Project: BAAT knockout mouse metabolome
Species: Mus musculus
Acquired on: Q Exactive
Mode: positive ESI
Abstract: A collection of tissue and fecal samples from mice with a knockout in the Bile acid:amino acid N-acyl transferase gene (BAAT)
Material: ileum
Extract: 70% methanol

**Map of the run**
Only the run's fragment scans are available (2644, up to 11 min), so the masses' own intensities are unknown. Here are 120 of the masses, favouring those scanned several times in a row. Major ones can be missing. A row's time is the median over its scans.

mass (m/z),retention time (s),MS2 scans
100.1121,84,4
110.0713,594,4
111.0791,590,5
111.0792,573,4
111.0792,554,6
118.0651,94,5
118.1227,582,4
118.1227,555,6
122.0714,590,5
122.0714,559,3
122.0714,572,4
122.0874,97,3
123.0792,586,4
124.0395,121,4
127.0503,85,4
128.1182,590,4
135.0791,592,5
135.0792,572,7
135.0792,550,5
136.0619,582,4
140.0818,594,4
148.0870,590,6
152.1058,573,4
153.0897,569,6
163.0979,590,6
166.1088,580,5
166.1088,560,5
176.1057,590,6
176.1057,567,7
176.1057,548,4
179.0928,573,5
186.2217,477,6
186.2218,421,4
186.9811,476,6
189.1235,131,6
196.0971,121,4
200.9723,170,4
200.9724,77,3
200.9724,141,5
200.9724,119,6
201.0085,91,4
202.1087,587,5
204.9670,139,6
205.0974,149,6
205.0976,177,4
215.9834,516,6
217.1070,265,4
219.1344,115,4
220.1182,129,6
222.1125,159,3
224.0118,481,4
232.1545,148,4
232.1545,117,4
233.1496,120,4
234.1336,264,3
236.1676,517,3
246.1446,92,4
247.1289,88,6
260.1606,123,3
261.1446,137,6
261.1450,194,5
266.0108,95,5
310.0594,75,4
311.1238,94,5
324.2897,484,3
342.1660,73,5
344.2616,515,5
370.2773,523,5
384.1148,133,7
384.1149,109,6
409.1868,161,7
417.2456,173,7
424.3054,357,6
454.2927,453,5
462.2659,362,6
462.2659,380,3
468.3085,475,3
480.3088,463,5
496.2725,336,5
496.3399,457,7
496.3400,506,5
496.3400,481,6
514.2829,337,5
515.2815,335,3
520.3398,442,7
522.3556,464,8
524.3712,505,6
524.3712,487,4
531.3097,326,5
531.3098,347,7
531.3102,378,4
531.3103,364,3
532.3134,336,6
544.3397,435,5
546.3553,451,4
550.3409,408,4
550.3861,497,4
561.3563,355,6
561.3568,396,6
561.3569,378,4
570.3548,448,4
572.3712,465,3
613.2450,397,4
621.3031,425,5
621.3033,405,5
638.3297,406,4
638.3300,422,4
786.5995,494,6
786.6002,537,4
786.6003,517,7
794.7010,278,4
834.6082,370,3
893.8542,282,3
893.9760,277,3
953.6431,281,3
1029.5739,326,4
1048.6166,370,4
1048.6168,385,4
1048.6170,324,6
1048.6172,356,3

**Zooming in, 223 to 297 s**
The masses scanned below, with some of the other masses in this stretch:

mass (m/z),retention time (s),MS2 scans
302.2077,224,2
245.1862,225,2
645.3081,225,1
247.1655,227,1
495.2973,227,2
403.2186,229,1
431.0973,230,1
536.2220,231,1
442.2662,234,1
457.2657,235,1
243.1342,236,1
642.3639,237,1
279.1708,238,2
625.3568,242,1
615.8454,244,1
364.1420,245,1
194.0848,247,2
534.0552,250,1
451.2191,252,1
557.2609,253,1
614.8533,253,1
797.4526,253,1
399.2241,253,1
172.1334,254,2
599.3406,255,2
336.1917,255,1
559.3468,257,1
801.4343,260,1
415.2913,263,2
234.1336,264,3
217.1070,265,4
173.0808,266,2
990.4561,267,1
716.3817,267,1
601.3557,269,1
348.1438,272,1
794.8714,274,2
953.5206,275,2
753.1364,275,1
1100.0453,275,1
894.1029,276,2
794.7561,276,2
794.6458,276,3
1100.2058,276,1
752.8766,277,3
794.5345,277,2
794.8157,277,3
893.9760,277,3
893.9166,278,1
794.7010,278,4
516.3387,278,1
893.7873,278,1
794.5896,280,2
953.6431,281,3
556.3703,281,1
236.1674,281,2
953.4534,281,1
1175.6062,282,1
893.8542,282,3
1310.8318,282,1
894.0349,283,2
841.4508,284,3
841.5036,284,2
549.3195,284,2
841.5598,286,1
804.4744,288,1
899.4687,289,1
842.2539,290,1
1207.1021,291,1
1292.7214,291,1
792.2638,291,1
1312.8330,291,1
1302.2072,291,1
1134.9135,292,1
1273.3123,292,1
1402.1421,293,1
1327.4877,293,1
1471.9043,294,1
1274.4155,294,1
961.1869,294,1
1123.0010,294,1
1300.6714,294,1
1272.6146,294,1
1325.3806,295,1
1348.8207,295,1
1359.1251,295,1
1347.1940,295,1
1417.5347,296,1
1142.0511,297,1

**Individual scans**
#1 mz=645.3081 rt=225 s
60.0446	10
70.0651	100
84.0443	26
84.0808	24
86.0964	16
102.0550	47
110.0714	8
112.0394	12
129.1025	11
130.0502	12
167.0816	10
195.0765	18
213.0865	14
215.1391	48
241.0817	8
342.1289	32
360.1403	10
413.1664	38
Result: C27H45N6O12+; most likely C27H44N6O12 as [M+H]+. No structure assigned. Likely class: Polypeptides.
Peak assignments:
  60.0446 C2H6NO+
  70.0651 C4H8N+
  84.0443 C4H6NO+
  84.0808 C5H10N+
  86.0964 C5H12N+
  102.0550 C4H8NO2+
  110.0714 C5H8N3+
  112.0394 C5H6NO2+
  129.1025 C6H13N2O+
  130.0502 C5H8NO3+
  167.0816 C8H11N2O2+
  195.0765 C9H11N2O3+
  213.0865 C9H13N2O4+
  215.1391 C10H19N2O3+
  241.0817 C10H13N2O5+
  360.1403 C14H22N3O8+

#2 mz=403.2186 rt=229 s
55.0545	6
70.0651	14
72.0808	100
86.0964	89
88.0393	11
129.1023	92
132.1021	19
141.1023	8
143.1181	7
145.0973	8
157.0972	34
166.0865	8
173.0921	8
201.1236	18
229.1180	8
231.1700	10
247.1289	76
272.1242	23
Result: C17H31N4O7+; most likely C17H30N4O7 as [M+H]+. No structure assigned.
Peak assignments:
  55.0545 C4H7+
  70.0651 C4H8N+
  72.0808 C4H10N+
  86.0964 C5H12N+
  88.0393 C3H6NO2+
  129.1023 C6H13N2O+
  132.1021 C6H14NO2+
  141.1023 C7H13N2O+
  143.1181 C7H15N2O+
  145.0973 C6H13N2O2+
  157.0972 C7H13N2O2+
  166.0865 C9H12NO2+
  173.0921 C7H13N2O3+
  201.1236 C9H17N2O3+
  229.1180 C10H17N2O4+
  231.1700 C11H23N2O3+
  247.1289 C10H19N2O5+
  272.1242 C11H18N3O5+

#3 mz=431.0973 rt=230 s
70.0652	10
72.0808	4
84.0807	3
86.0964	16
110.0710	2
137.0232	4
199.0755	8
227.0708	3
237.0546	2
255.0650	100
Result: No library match. Formula: undetermined. Neutral losses: C6H8O6 to 255.0650. Low-mass fragments fit 86.0964 C5H12N+, 70.0652 C4H8N+. Possible markers: 86.0964 (leucine or isoleucine immonium).

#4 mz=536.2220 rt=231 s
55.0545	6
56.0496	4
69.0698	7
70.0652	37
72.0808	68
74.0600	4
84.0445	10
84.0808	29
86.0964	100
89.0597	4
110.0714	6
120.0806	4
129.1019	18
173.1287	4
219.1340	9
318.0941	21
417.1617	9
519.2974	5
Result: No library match. Formula: undetermined. Low-mass fragments fit 129.1019 C6H13N2O+, 110.0714 C5H8N3+, 86.0964 C5H12N+, 84.0808 C5H10N+, 84.0445 C4H6NO+, 72.0808 C4H10N+, 70.0652 C4H8N+, 69.0698 C5H9+, 55.0545 C4H7+. Possible markers: 86.0964 (leucine or isoleucine immonium), 84.0808 (lysine or pipecolate immonium), 70.0652 (proline immonium).

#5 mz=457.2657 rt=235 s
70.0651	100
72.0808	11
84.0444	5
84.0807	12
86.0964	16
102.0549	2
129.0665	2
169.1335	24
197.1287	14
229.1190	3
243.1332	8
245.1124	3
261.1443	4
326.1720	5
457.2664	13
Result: C21H37N4O7+; most likely C21H36N4O7 as [M+H]+. No structure assigned.
Peak assignments:
  70.0651 C4H8N+
  72.0808 C4H10N+
  84.0444 C4H6NO+
  84.0807 C5H10N+
  86.0964 C5H12N+
  169.1335 C9H17N2O+
  197.1287 C10H17N2O2+
  243.1332 C11H19N2O4+
  261.1443 C11H21N2O5+
  326.1720 C15H24N3O5+
  457.2664 C21H37N4O7+ precursor

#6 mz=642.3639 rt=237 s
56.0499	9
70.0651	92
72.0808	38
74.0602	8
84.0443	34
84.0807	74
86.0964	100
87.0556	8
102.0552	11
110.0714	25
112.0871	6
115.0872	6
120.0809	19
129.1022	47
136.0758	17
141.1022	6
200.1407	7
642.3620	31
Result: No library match. Formula: undetermined. Low-mass fragments fit 141.1022 C7H13N2O+, 136.0758 C8H10NO+, 129.1022 C6H13N2O+, 120.0809 C8H10N+, 115.0872 C5H11N2O+, 112.0871 C5H10N3+, 110.0714 C5H8N3+, 102.0552 C4H8NO2+, 87.0556 C3H7N2O+, 86.0964 C5H12N+, 84.0807 C5H10N+, 84.0443 C4H6NO+, 74.0602 C3H8NO+, 72.0808 C4H10N+, 70.0651 C4H8N+, 56.0499 C3H6N+. Possible markers: 136.0758 (tyrosine immonium), 120.0809 (phenylalanine immonium), 110.0714 (histidine immonium).

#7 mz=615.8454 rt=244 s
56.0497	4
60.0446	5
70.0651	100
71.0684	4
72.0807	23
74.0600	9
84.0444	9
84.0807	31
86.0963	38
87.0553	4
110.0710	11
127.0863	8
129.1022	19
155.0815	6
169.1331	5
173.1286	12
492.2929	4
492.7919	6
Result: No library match. Formula: undetermined. Low-mass fragments fit 173.1286 C8H17N2O2+, 155.0815 C7H11N2O2+, 129.1022 C6H13N2O+, 127.0863 C6H11N2O+, 110.0710 C5H8N3+, 86.0963 C5H12N+, 84.0807 C5H10N+, 84.0444 C4H6NO+, 74.0600 C3H8NO+, 72.0807 C4H10N+, 70.0651 C4H8N+. Possible markers: 86.0963 (leucine or isoleucine immonium), 84.0807 (lysine or pipecolate immonium), 70.0651 (proline immonium).

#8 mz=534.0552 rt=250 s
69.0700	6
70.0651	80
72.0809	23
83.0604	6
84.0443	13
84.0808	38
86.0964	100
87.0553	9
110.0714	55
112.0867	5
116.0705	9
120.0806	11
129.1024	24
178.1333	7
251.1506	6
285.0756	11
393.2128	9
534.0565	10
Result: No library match. Formula: undetermined. Low-mass fragments fit 129.1024 C6H13N2O+, 120.0806 C8H10N+, 116.0705 C5H10NO2+, 112.0867 C5H10N3+, 110.0714 C5H8N3+, 87.0553 C3H7N2O+, 86.0964 C5H12N+, 84.0808 C5H10N+, 84.0443 C4H6NO+, 83.0604 C4H7N2+, 72.0809 C4H10N+, 70.0651 C4H8N+, 69.0700 C5H9+. Possible markers: 110.0714 (histidine immonium), 86.0964 (leucine or isoleucine immonium), 84.0808 (lysine or pipecolate immonium).

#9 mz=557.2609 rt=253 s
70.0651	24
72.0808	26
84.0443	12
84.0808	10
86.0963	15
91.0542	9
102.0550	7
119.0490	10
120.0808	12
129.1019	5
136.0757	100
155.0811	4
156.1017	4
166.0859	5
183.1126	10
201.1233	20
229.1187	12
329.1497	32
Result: C28H37N4O8+; most likely C28H36N4O8 as [M+H]+. No structure assigned. Likely class: Polypeptides.
Candidates for C28H36N4O8 [M+H]+, with the chance of each:
  CC(C)C(NC(=O)C(N)CCC(=O)O)C(=O)NC(Cc1ccc(O)cc1)C(=O)NC(Cc1ccccc1)C(=O)O (in silico): 0.20
  something else: 0.80
Peak assignments:
  70.0651 C4H8N+
  72.0808 C4H10N+
  84.0443 C4H6NO+
  84.0808 C5H10N+
  86.0963 C5H12N+
  91.0542 C7H7+
  102.0550 C4H8NO2+
  119.0490 C8H7O+
  120.0808 C8H10N+
  129.1019 C6H13N2O+
  136.0757 C8H10NO+
  166.0859 C9H12NO2+
  183.1126 C9H15N2O2+
  201.1233 C9H17N2O3+
  229.1187 C10H17N2O4+
  329.1497 C18H21N2O4+

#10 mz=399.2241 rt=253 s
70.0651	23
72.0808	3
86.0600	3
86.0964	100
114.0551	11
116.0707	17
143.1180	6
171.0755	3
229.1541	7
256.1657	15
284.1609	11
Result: C18H31N4O6+; most likely C18H30N4O6 as [M+H]+. No structure assigned.
Peak assignments:
  70.0651 C4H8N+
  86.0964 C5H12N+
  114.0551 C5H8NO2+
  116.0707 C5H10NO2+
  143.1180 C7H15N2O+
  229.1541 C11H21N2O3+
  256.1657 C12H22N3O3+
  284.1609 C13H22N3O4+

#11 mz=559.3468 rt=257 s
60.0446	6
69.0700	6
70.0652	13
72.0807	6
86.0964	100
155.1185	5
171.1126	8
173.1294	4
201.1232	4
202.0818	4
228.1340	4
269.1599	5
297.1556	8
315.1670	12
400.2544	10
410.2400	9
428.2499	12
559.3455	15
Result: C25H47N6O8+; most likely C25H46N6O8 as [M+H]+. No structure assigned.
Peak assignments:
  60.0446 C2H6NO+
  69.0700 C5H9+
  70.0652 C4H8N+
  72.0807 C4H10N+
  86.0964 C5H12N+
  155.1185 C8H15N2O+
  171.1126 C8H15N2O2+
  173.1294 C8H17N2O2+
  201.1232 C9H17N2O3+
  202.0818 C7H12N3O4+
  228.1340 C10H18N3O3+
  297.1556 C13H21N4O4+
  315.1670 C13H23N4O5+
  400.2544 C18H34N5O5+
  410.2400 C19H32N5O5+
  428.2499 C19H34N5O6+
  559.3455 C25H47N6O8+ precursor

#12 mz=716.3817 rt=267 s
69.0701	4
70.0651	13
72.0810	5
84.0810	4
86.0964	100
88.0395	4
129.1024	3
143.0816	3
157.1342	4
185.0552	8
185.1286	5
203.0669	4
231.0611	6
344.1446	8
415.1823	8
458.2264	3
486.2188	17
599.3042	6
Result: C31H54N7O12+; most likely C31H53N7O12 as [M+H]+. No structure assigned.
Peak assignments:
  70.0651 C4H8N+
  72.0810 C4H10N+
  84.0810 C5H10N+
  86.0964 C5H12N+
  157.1342 C8H17N2O+
  185.0552 C7H9N2O4+
  185.1286 C9H17N2O2+
  231.0611 C8H11N2O6+
  486.2188 C20H32N5O9+

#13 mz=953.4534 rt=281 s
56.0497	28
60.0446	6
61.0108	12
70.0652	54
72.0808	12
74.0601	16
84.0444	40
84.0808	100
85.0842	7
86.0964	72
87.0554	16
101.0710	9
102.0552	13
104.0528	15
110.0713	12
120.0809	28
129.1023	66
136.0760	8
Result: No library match. Formula: undetermined. Low-mass fragments fit 136.0760 C8H10NO+, 129.1023 C6H13N2O+, 120.0809 C8H10N+, 110.0713 C5H8N3+, 102.0552 C4H8NO2+, 101.0710 C4H9N2O+, 87.0554 C3H7N2O+, 86.0964 C5H12N+, 84.0808 C5H10N+, 84.0444 C4H6NO+, 74.0601 C3H8NO+, 72.0808 C4H10N+, 70.0652 C4H8N+, 60.0446 C2H6NO+, 56.0497 C3H6N+. Possible markers: 120.0809 (phenylalanine immonium), 86.0964 (leucine or isoleucine immonium), 84.0808 (lysine or pipecolate immonium).

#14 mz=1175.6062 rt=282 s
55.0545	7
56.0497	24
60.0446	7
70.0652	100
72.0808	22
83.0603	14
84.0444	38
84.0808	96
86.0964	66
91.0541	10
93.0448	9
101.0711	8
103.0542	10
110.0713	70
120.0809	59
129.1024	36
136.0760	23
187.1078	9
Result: Tentative composition C52H83N14O17+.
Peak assignments:
  55.0545 C4H7+
  56.0497 C3H6N+
  60.0446 C2H6NO+
  70.0652 C4H8N+
  72.0808 C4H10N+
  83.0603 C4H7N2+
  84.0444 C4H6NO+
  84.0808 C5H10N+
  86.0964 C5H12N+
  91.0541 C7H7+
  93.0448 C5H5N2+
  101.0711 C4H9N2O+
  103.0542 C8H7+
  110.0713 C5H8N3+
  120.0809 C8H10N+
  129.1024 C6H13N2O+
  136.0760 C8H10NO+
  187.1078 C8H15N2O3+

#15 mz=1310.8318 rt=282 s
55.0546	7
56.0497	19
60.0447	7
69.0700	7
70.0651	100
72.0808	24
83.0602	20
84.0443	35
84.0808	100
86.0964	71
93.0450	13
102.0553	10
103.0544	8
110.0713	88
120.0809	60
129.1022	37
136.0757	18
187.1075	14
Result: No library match. Formula: undetermined. Low-mass fragments fit 136.0757 C8H10NO+, 129.1022 C6H13N2O+, 120.0809 C8H10N+, 110.0713 C5H8N3+, 103.0544 C8H7+, 102.0553 C4H8NO2+, 93.0450 C5H5N2+, 86.0964 C5H12N+, 84.0808 C5H10N+, 84.0443 C4H6NO+, 83.0602 C4H7N2+, 72.0808 C4H10N+, 70.0651 C4H8N+, 69.0700 C5H9+, 60.0447 C2H6NO+, 56.0497 C3H6N+, 55.0546 C4H7+. Possible markers: 136.0757 (tyrosine immonium), 120.0809 (phenylalanine immonium), 110.0713 (histidine immonium).

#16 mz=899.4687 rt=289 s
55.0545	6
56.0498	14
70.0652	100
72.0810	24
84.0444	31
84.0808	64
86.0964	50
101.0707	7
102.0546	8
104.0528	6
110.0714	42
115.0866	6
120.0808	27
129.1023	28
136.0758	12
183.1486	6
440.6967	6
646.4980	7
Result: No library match. Formula: undetermined. Low-mass fragments fit 136.0758 C8H10NO+, 129.1023 C6H13N2O+, 120.0808 C8H10N+, 115.0866 C5H11N2O+, 110.0714 C5H8N3+, 102.0546 C4H8NO2+, 101.0707 C4H9N2O+, 86.0964 C5H12N+, 84.0808 C5H10N+, 84.0444 C4H6NO+, 72.0810 C4H10N+, 70.0652 C4H8N+, 56.0498 C3H6N+, 55.0545 C4H7+. Possible markers: 120.0808 (phenylalanine immonium), 110.0714 (histidine immonium), 86.0964 (leucine or isoleucine immonium).

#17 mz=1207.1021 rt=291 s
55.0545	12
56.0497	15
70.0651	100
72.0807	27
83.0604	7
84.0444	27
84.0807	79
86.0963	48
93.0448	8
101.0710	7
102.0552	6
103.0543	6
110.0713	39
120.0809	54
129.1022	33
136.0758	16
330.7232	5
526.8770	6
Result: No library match. Formula: undetermined. Low-mass fragments fit 136.0758 C8H10NO+, 129.1022 C6H13N2O+, 120.0809 C8H10N+, 110.0713 C5H8N3+, 103.0543 C8H7+, 102.0552 C4H8NO2+, 101.0710 C4H9N2O+, 93.0448 C5H5N2+, 86.0963 C5H12N+, 84.0807 C5H10N+, 84.0444 C4H6NO+, 83.0604 C4H7N2+, 72.0807 C4H10N+, 70.0651 C4H8N+, 56.0497 C3H6N+, 55.0545 C4H7+. Possible markers: 136.0758 (tyrosine immonium), 120.0809 (phenylalanine immonium), 110.0713 (histidine immonium).

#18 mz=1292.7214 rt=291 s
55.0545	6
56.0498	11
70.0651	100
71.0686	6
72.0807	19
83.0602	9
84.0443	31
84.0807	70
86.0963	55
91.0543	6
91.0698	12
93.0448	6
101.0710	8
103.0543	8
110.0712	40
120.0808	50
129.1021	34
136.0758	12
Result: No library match. Formula: undetermined. Low-mass fragments fit 136.0758 C8H10NO+, 129.1021 C6H13N2O+, 120.0808 C8H10N+, 110.0712 C5H8N3+, 103.0543 C8H7+, 101.0710 C4H9N2O+, 93.0448 C5H5N2+, 91.0543 C7H7+, 86.0963 C5H12N+, 84.0807 C5H10N+, 84.0443 C4H6NO+, 83.0602 C4H7N2+, 72.0807 C4H10N+, 70.0651 C4H8N+, 56.0498 C3H6N+, 55.0545 C4H7+. Possible markers: 120.0808 (phenylalanine immonium), 110.0712 (histidine immonium), 86.0963 (leucine or isoleucine immonium).

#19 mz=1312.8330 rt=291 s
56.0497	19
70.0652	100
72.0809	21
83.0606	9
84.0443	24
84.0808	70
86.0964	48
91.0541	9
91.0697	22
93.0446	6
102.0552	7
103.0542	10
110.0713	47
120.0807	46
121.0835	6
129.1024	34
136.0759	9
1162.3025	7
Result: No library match. Formula: undetermined. Low-mass fragments fit 136.0759 C8H10NO+, 129.1024 C6H13N2O+, 120.0807 C8H10N+, 110.0713 C5H8N3+, 103.0542 C8H7+, 102.0552 C4H8NO2+, 93.0446 C5H5N2+, 91.0541 C7H7+, 86.0964 C5H12N+, 84.0808 C5H10N+, 84.0443 C4H6NO+, 83.0606 C4H7N2+, 72.0809 C4H10N+, 70.0652 C4H8N+, 56.0497 C3H6N+. Possible markers: 120.0807 (phenylalanine immonium), 110.0713 (histidine immonium), 86.0964 (leucine or isoleucine immonium).

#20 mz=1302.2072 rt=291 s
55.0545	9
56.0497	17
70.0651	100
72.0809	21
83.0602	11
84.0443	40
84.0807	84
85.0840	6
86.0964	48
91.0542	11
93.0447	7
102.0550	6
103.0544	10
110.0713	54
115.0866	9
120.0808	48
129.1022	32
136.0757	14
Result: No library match. Formula: undetermined. Low-mass fragments fit 136.0757 C8H10NO+, 129.1022 C6H13N2O+, 120.0808 C8H10N+, 115.0866 C5H11N2O+, 110.0713 C5H8N3+, 103.0544 C8H7+, 102.0550 C4H8NO2+, 93.0447 C5H5N2+, 91.0542 C7H7+, 86.0964 C5H12N+, 84.0807 C5H10N+, 84.0443 C4H6NO+, 83.0602 C4H7N2+, 72.0809 C4H10N+, 70.0651 C4H8N+, 56.0497 C3H6N+, 55.0545 C4H7+. Possible markers: 120.0808 (phenylalanine immonium), 110.0713 (histidine immonium), 86.0964 (leucine or isoleucine immonium).

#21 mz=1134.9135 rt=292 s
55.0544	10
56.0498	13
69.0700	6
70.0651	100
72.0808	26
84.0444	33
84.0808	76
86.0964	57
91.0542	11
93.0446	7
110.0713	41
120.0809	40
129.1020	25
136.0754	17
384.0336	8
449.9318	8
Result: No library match. Formula: undetermined. Low-mass fragments fit 136.0754 C8H10NO+, 129.1020 C6H13N2O+, 120.0809 C8H10N+, 110.0713 C5H8N3+, 93.0446 C5H5N2+, 91.0542 C7H7+, 86.0964 C5H12N+, 84.0808 C5H10N+, 84.0444 C4H6NO+, 72.0808 C4H10N+, 70.0651 C4H8N+, 69.0700 C5H9+, 56.0498 C3H6N+, 55.0544 C4H7+. Possible markers: 136.0754 (tyrosine immonium), 120.0809 (phenylalanine immonium), 110.0713 (histidine immonium).

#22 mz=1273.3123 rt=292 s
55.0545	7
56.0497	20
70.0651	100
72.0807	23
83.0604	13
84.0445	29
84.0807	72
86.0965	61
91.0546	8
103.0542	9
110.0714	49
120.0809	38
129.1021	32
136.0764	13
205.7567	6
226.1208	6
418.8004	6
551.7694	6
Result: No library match. Formula: undetermined. Low-mass fragments fit 129.1021 C6H13N2O+, 120.0809 C8H10N+, 110.0714 C5H8N3+, 103.0542 C8H7+, 91.0546 C7H7+, 86.0965 C5H12N+, 84.0807 C5H10N+, 84.0445 C4H6NO+, 83.0604 C4H7N2+, 72.0807 C4H10N+, 70.0651 C4H8N+, 56.0497 C3H6N+, 55.0545 C4H7+. Possible markers: 120.0809 (phenylalanine immonium), 110.0714 (histidine immonium), 86.0965 (leucine or isoleucine immonium).

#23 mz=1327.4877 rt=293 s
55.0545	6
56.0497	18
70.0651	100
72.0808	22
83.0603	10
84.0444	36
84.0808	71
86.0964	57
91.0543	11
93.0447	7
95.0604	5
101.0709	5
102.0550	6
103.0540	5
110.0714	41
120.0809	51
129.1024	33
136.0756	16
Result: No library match. Formula: undetermined. Low-mass fragments fit 136.0756 C8H10NO+, 129.1024 C6H13N2O+, 120.0809 C8H10N+, 110.0714 C5H8N3+, 102.0550 C4H8NO2+, 101.0709 C4H9N2O+, 93.0447 C5H5N2+, 91.0543 C7H7+, 86.0964 C5H12N+, 84.0808 C5H10N+, 84.0444 C4H6NO+, 83.0603 C4H7N2+, 72.0808 C4H10N+, 70.0651 C4H8N+, 56.0497 C3H6N+, 55.0545 C4H7+. Possible markers: 136.0756 (tyrosine immonium), 120.0809 (phenylalanine immonium), 110.0714 (histidine immonium).

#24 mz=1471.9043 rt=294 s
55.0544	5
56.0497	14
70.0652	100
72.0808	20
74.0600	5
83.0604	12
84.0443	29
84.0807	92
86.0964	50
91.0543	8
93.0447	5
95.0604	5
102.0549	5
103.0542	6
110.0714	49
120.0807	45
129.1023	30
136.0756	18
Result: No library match. Formula: undetermined. Low-mass fragments fit 136.0756 C8H10NO+, 129.1023 C6H13N2O+, 120.0807 C8H10N+, 110.0714 C5H8N3+, 103.0542 C8H7+, 102.0549 C4H8NO2+, 95.0604 C5H7N2+, 93.0447 C5H5N2+, 91.0543 C7H7+, 86.0964 C5H12N+, 84.0807 C5H10N+, 84.0443 C4H6NO+, 83.0604 C4H7N2+, 72.0808 C4H10N+, 70.0652 C4H8N+, 56.0497 C3H6N+, 55.0544 C4H7+. Possible markers: 136.0756 (tyrosine immonium), 120.0807 (phenylalanine immonium), 110.0714 (histidine immonium).

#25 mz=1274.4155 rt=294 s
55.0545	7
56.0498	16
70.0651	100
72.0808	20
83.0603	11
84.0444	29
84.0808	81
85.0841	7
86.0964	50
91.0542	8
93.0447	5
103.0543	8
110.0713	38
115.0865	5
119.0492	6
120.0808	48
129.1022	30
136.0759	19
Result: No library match. Formula: undetermined. Low-mass fragments fit 136.0759 C8H10NO+, 129.1022 C6H13N2O+, 120.0808 C8H10N+, 115.0865 C5H11N2O+, 110.0713 C5H8N3+, 103.0543 C8H7+, 93.0447 C5H5N2+, 91.0542 C7H7+, 86.0964 C5H12N+, 84.0808 C5H10N+, 84.0444 C4H6NO+, 83.0603 C4H7N2+, 72.0808 C4H10N+, 70.0651 C4H8N+, 56.0498 C3H6N+, 55.0545 C4H7+. Possible markers: 136.0759 (tyrosine immonium), 120.0808 (phenylalanine immonium), 110.0713 (histidine immonium).

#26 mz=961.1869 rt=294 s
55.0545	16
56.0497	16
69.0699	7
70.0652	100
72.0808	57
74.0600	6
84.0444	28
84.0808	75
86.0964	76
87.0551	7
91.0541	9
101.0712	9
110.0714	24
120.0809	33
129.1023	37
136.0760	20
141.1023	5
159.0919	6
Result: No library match. Formula: undetermined. Low-mass fragments fit 159.0919 C10H11N2+, 136.0760 C8H10NO+, 129.1023 C6H13N2O+, 120.0809 C8H10N+, 110.0714 C5H8N3+, 101.0712 C4H9N2O+, 91.0541 C7H7+, 87.0551 C3H7N2O+, 86.0964 C5H12N+, 84.0808 C5H10N+, 84.0444 C4H6NO+, 74.0600 C3H8NO+, 72.0808 C4H10N+, 70.0652 C4H8N+, 69.0699 C5H9+, 56.0497 C3H6N+, 55.0545 C4H7+. Possible markers: 136.0760 (tyrosine immonium), 120.0809 (phenylalanine immonium), 110.0714 (histidine immonium).

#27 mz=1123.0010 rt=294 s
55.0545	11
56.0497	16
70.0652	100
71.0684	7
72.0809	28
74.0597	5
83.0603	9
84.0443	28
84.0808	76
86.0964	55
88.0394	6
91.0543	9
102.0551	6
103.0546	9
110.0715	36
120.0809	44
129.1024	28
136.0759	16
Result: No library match. Formula: undetermined. Low-mass fragments fit 136.0759 C8H10NO+, 129.1024 C6H13N2O+, 120.0809 C8H10N+, 110.0715 C5H8N3+, 103.0546 C8H7+, 102.0551 C4H8NO2+, 91.0543 C7H7+, 88.0394 C3H6NO2+, 86.0964 C5H12N+, 84.0808 C5H10N+, 84.0443 C4H6NO+, 83.0603 C4H7N2+, 74.0597 C3H8NO+, 72.0809 C4H10N+, 70.0652 C4H8N+, 56.0497 C3H6N+, 55.0545 C4H7+. Possible markers: 136.0759 (tyrosine immonium), 120.0809 (phenylalanine immonium), 110.0715 (histidine immonium).

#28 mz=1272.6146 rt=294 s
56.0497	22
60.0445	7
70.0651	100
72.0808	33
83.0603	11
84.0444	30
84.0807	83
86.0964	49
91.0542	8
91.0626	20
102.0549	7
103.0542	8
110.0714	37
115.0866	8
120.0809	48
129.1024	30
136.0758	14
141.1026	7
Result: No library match. Formula: undetermined. Low-mass fragments fit 141.1026 C7H13N2O+, 136.0758 C8H10NO+, 129.1024 C6H13N2O+, 120.0809 C8H10N+, 115.0866 C5H11N2O+, 110.0714 C5H8N3+, 103.0542 C8H7+, 102.0549 C4H8NO2+, 91.0542 C7H7+, 86.0964 C5H12N+, 84.0807 C5H10N+, 84.0444 C4H6NO+, 83.0603 C4H7N2+, 72.0808 C4H10N+, 70.0651 C4H8N+, 60.0445 C2H6NO+, 56.0497 C3H6N+. Possible markers: 120.0809 (phenylalanine immonium), 110.0714 (histidine immonium), 86.0964 (leucine or isoleucine immonium).

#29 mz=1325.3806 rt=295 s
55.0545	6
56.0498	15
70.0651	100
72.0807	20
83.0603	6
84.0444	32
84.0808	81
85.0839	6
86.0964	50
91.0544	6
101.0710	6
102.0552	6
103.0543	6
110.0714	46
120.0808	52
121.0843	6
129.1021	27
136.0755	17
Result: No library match. Formula: undetermined. Low-mass fragments fit 136.0755 C8H10NO+, 129.1021 C6H13N2O+, 120.0808 C8H10N+, 110.0714 C5H8N3+, 103.0543 C8H7+, 102.0552 C4H8NO2+, 101.0710 C4H9N2O+, 91.0544 C7H7+, 86.0964 C5H12N+, 84.0808 C5H10N+, 84.0444 C4H6NO+, 83.0603 C4H7N2+, 72.0807 C4H10N+, 70.0651 C4H8N+, 56.0498 C3H6N+, 55.0545 C4H7+. Possible markers: 136.0755 (tyrosine immonium), 120.0808 (phenylalanine immonium), 110.0714 (histidine immonium).

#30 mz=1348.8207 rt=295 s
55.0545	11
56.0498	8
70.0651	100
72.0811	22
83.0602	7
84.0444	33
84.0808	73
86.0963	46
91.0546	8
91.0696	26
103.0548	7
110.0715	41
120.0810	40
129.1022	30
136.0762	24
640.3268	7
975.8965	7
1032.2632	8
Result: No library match. Formula: undetermined. Low-mass fragments fit 136.0762 C8H10NO+, 129.1022 C6H13N2O+, 120.0810 C8H10N+, 110.0715 C5H8N3+, 103.0548 C8H7+, 91.0546 C7H7+, 86.0963 C5H12N+, 84.0808 C5H10N+, 84.0444 C4H6NO+, 83.0602 C4H7N2+, 72.0811 C4H10N+, 70.0651 C4H8N+, 56.0498 C3H6N+, 55.0545 C4H7+. Possible markers: 136.0762 (tyrosine immonium), 120.0810 (phenylalanine immonium), 110.0715 (histidine immonium).

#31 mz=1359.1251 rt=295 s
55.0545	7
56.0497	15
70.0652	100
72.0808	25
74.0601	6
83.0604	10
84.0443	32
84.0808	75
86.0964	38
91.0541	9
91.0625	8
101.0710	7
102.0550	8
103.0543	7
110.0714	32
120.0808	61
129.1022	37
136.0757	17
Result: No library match. Formula: undetermined. Low-mass fragments fit 136.0757 C8H10NO+, 129.1022 C6H13N2O+, 120.0808 C8H10N+, 110.0714 C5H8N3+, 103.0543 C8H7+, 102.0550 C4H8NO2+, 101.0710 C4H9N2O+, 91.0541 C7H7+, 86.0964 C5H12N+, 84.0808 C5H10N+, 84.0443 C4H6NO+, 83.0604 C4H7N2+, 74.0601 C3H8NO+, 72.0808 C4H10N+, 70.0652 C4H8N+, 56.0497 C3H6N+, 55.0545 C4H7+. Possible markers: 136.0757 (tyrosine immonium), 120.0808 (phenylalanine immonium), 110.0714 (histidine immonium).

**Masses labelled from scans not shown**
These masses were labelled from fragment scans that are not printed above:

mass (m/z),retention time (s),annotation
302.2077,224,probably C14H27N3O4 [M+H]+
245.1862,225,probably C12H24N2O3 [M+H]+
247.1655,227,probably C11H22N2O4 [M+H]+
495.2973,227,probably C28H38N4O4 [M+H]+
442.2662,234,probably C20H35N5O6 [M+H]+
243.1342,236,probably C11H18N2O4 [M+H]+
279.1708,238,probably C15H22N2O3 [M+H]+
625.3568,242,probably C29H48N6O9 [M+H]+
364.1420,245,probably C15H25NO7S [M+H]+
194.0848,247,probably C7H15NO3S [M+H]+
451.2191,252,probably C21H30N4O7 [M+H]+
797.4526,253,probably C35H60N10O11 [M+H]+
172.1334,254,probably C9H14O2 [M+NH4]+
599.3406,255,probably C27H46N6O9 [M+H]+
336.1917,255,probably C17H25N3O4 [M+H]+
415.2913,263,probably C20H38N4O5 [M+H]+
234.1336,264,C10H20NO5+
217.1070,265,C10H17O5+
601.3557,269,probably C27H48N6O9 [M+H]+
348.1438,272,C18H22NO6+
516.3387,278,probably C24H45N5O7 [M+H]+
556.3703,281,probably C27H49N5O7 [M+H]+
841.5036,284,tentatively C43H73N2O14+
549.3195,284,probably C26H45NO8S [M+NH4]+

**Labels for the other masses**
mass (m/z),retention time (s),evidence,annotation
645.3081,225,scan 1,probably C27H44N6O12 [M+H]+
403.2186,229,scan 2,probably C17H30N4O7 [M+H]+
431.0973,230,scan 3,unassigned
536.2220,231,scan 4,unassigned
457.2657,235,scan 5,probably C21H36N4O7 [M+H]+
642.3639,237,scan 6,unassigned
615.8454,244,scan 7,unassigned
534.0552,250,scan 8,unassigned
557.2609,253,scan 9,probably C28H36N4O8 [M+H]+
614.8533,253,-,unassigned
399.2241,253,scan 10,probably C18H30N4O6 [M+H]+
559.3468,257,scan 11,probably C25H46N6O8 [M+H]+
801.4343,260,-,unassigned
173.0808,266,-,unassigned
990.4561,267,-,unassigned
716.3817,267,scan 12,probably C31H53N7O12 [M+H]+
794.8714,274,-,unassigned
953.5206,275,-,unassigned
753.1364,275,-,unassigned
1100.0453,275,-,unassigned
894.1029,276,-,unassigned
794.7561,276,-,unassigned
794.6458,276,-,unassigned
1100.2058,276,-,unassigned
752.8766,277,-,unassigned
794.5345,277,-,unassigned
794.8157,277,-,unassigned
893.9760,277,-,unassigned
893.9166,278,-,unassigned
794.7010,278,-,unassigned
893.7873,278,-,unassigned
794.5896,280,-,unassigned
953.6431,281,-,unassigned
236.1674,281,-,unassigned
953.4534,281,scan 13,unassigned
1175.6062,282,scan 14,tentatively C52H83N14O17+
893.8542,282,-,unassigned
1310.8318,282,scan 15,unassigned
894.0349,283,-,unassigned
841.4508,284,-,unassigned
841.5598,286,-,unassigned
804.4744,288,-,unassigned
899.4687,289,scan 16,unassigned
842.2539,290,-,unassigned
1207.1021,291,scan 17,unassigned
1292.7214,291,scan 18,unassigned
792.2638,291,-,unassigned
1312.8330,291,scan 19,unassigned
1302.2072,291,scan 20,unassigned
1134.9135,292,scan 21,unassigned
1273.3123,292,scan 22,unassigned
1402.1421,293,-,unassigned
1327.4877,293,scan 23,unassigned
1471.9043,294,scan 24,unassigned
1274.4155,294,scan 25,unassigned
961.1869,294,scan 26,unassigned
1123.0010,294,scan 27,unassigned
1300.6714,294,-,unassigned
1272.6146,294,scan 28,unassigned
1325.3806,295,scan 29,unassigned
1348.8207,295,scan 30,unassigned
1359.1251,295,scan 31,unassigned
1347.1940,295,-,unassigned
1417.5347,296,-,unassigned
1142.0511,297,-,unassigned